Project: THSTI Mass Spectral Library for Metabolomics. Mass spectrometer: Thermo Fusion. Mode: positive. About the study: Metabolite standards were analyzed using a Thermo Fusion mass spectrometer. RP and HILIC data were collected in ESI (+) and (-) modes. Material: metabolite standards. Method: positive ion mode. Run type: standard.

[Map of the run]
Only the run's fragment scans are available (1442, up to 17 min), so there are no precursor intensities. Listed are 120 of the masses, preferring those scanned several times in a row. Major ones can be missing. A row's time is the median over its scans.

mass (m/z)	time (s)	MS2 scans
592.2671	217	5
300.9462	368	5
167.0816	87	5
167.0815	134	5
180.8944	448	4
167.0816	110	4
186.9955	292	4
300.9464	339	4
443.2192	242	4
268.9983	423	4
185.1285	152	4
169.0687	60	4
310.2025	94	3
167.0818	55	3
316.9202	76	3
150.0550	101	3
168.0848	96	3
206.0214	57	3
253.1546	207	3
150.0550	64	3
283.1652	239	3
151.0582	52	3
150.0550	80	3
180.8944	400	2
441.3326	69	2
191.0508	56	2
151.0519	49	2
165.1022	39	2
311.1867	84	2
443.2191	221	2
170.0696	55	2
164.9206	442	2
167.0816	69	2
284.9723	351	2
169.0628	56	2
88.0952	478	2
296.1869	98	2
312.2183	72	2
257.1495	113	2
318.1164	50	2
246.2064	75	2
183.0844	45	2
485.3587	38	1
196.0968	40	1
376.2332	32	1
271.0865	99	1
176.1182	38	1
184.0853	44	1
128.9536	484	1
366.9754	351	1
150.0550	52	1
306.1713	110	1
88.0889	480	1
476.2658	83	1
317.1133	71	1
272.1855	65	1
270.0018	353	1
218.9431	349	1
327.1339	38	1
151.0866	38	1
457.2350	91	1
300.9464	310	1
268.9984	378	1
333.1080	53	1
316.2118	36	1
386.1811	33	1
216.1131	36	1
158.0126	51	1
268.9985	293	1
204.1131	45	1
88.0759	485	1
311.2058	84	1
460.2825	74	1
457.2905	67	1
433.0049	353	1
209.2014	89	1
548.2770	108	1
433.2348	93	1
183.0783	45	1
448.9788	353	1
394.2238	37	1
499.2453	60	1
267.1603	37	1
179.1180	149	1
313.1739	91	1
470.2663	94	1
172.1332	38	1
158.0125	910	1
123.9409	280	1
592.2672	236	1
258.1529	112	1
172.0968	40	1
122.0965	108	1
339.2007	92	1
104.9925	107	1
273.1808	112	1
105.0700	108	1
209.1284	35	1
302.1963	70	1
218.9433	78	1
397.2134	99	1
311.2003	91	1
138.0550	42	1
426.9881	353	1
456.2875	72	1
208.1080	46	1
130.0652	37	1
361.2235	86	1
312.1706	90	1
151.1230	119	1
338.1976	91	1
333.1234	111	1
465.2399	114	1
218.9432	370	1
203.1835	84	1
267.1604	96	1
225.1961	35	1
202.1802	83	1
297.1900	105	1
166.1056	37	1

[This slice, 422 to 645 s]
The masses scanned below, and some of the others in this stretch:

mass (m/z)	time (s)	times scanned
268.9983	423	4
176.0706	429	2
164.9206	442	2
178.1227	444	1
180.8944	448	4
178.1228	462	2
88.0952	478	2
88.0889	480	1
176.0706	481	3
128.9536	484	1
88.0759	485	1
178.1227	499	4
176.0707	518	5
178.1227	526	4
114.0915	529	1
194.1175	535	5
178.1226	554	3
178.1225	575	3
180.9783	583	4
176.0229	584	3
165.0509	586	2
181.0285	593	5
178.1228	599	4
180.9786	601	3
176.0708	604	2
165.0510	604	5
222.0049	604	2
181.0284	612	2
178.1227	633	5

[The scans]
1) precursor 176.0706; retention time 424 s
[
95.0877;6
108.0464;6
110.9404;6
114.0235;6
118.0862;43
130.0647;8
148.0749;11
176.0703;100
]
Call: Best ion formula, uncertain: C10H10NO2+. Possibly formed in the source.

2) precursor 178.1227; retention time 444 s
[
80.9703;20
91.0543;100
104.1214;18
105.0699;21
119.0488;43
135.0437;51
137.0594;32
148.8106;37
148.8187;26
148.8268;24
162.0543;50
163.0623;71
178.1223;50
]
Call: Composition C11H16NO+; not identified further.

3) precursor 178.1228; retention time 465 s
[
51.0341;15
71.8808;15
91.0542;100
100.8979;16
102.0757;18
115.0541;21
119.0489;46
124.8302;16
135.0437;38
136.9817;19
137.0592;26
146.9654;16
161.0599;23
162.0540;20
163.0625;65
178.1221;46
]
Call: Composition C11H16NO+; not identified further.

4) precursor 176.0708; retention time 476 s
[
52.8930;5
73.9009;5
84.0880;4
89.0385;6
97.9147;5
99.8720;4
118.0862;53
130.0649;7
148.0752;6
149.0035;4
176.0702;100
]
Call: Best ion formula, uncertain: C10H10NO2+.

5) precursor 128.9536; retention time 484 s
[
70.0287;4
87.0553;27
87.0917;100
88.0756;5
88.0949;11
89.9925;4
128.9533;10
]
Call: Unassigned.

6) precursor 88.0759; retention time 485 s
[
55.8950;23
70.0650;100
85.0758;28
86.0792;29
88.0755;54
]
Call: Likely formula C4H9NO ([M+H]+, ion C4H10NO+).
Ranked candidates for C4H9NO [M+H]+: 2-(1-Aziridinyl)ethanol, OCCN1CC1: 0.25 | 1-aminocyclobutan-1-ol, NC1(O)CCC1: 0.04 | 2-aminobut-3-en-2-ol, C=CC(C)(N)O: 0.03 | none of these: 0.68
Fragment ions: 88.0755 = C4H10NO+ precursor | 70.0650 = C4H8N+ loss of H2O

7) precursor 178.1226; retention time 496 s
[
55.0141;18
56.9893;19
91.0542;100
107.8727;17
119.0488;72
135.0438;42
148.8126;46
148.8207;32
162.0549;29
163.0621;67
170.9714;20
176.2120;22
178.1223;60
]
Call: Composition C11H16NO+; not identified further.

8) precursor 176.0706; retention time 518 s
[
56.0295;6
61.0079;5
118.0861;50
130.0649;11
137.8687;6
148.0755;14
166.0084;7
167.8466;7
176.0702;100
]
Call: Best ion formula, uncertain: C10H10NO2+.

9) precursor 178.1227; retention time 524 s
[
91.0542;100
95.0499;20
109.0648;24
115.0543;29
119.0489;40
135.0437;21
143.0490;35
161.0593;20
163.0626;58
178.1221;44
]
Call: Composition C11H16NO+; not identified further.
Fragment ions: 178.1221 = C11H16NO+ precursor | 119.0489 = C8H7O+ loss of C3H9N | 115.0543 = C9H7+ | 109.0648 = C7H9O+ loss of C4H7N | 95.0499 = C6H7O+ loss of C5H9N | 91.0542 = C7H7+ loss of C4H9NO

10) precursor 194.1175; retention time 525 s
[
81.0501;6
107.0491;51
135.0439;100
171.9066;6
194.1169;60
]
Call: Composition C11H16NO2+; not identified further.
Fragment ions: 194.1169 = C11H16NO2+ precursor | 135.0439 = C8H7O2+ loss of C3H9N | 107.0491 = C7H7O+ loss of C4H9NO

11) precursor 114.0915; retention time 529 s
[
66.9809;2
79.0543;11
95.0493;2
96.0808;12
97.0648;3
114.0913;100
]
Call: Composition C6H12NO+; not identified further.
Fragment ions: 114.0913 = C6H12NO+ precursor | 97.0648 = C6H9O+ loss of NH3 | 96.0808 = C6H10N+ loss of H2O | 79.0543 = C6H7+ loss of H2O + NH3

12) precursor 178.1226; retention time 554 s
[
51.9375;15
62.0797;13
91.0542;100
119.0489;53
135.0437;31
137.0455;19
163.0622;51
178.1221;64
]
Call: Composition C11H16NO+; not identified further.
Fragment ions: 178.1221 = C11H16NO+ precursor | 119.0489 = C8H7O+ loss of C3H9N | 91.0542 = C7H7+ loss of C4H9NO

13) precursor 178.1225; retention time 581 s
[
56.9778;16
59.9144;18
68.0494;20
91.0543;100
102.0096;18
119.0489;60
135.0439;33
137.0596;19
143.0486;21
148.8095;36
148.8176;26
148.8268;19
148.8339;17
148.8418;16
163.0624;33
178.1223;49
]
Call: Likely formula C11H15NO ([M+H]+, ion C11H16NO+).

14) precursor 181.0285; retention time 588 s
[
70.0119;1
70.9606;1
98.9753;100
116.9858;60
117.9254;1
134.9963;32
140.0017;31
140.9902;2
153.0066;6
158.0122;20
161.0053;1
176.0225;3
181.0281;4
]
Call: Likely calcium adduct ion: CaC6H9N2O2+.

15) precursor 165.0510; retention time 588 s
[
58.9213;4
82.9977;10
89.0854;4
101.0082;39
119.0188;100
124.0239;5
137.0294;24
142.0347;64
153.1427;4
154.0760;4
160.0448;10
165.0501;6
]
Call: Likely magnesium adduct ion: MgC6H9N2O2+.

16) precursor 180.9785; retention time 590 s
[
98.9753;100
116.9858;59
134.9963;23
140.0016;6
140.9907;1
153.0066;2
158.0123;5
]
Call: Likely inorganic or metal-containing ion.

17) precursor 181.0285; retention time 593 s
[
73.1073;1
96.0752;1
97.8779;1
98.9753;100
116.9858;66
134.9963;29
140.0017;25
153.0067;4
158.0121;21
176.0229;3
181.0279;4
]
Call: Likely calcium adduct ion: CaC6H9N2O2+.

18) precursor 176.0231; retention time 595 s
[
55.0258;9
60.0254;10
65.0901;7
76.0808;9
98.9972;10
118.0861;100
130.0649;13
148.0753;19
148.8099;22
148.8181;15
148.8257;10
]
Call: Unassigned.

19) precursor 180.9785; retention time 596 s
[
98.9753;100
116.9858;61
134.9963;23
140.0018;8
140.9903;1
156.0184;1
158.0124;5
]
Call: Likely inorganic or metal-containing ion.

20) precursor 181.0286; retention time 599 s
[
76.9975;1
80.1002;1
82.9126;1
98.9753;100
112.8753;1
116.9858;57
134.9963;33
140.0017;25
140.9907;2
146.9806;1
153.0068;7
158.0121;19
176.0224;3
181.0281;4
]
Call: Likely calcium adduct ion: CaC6H9N2O2+.

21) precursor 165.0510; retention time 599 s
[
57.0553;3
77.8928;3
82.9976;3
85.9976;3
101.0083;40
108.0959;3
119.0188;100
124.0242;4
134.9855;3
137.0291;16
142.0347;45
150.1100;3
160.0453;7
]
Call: Likely magnesium adduct ion: MgC6H9N2O2+.

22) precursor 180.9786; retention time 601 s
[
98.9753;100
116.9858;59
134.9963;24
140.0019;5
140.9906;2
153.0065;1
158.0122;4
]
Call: Likely inorganic or metal-containing ion.

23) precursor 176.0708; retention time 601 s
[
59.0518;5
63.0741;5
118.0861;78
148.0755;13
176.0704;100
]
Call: Best ion formula, uncertain: C10H10NO2+.

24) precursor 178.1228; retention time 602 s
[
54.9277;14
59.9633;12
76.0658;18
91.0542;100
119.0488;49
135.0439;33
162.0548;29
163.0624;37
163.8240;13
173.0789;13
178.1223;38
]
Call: Composition C11H16NO+; not identified further.

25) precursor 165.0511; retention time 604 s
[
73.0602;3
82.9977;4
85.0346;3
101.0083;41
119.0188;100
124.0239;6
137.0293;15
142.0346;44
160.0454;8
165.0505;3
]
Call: Likely magnesium adduct ion: MgC6H9N2O2+.

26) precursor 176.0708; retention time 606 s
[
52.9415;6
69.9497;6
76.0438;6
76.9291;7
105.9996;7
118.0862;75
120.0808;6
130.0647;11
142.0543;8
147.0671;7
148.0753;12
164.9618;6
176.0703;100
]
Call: Best ion formula, uncertain: C10H10NO2+.

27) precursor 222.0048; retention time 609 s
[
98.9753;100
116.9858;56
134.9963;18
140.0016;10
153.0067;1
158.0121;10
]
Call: Likely calcium adduct ion: CaC6H9NO4Na+.

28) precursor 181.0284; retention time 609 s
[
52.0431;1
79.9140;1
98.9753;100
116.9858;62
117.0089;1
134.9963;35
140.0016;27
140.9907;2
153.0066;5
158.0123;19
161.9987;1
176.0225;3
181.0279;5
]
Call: Likely calcium adduct ion: CaC6H9N2O2+.

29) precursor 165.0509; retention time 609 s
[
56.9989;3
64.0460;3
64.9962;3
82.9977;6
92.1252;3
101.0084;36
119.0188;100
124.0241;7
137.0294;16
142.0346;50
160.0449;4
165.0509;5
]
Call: Likely magnesium adduct ion: MgC6H9N2O2+.

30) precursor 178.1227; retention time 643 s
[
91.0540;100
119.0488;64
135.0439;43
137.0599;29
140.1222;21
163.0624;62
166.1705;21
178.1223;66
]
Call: Composition C11H16NO+; not identified further.

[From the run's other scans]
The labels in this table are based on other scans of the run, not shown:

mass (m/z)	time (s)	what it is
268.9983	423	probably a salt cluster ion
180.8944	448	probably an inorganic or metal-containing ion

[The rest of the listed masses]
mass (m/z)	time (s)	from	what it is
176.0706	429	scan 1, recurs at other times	tentatively C10H10NO2+ (perhaps background, or a peak's tail)
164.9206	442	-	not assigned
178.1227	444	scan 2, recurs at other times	probably C11H16NO+ (perhaps background, or a peak's tail)
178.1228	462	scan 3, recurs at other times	probably C11H16NO+ (perhaps background, or a peak's tail)
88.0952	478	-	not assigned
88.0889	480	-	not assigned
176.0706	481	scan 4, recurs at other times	tentatively C10H10NO2+ (perhaps background, or a peak's tail)
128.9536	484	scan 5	not assigned
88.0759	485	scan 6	probably C4H9NO [M+H]+
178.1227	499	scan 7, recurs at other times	probably C11H16NO+ (perhaps background, or a peak's tail)
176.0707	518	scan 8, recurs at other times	tentatively C10H10NO2+ (perhaps background, or a peak's tail)
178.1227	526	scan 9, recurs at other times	C11H16NO+ (perhaps background, or a peak's tail)
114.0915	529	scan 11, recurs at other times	C6H12NO+ (perhaps background, or a peak's tail)
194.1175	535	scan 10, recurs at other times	C11H16NO2+ (perhaps background, or a peak's tail)
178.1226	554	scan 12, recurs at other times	C11H16NO+ (perhaps background, or a peak's tail)
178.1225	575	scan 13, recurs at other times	probably C11H15NO [M+H]+ (perhaps background, or a peak's tail)
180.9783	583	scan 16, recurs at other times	probably an inorganic or metal-containing ion (perhaps background, or a peak's tail)
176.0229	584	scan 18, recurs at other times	not assigned (perhaps background, or a peak's tail)
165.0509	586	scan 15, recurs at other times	probably a magnesium adduct ion (perhaps background, or a peak's tail)
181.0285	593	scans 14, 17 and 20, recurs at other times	probably a calcium adduct ion (perhaps background, or a peak's tail)
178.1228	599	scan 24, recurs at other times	probably C11H16NO+ (perhaps background, or a peak's tail)
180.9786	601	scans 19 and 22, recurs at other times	probably an inorganic or metal-containing ion (perhaps background, or a peak's tail)
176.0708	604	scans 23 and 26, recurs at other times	tentatively C10H10NO2+ (perhaps background, or a peak's tail)
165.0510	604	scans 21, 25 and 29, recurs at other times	probably a magnesium adduct ion (perhaps background, or a peak's tail)
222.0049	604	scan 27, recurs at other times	probably a calcium adduct ion (perhaps background, or a peak's tail)
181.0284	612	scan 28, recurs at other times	probably a calcium adduct ion (perhaps background, or a peak's tail)
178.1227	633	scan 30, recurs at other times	probably C11H16NO+ (perhaps background, or a peak's tail)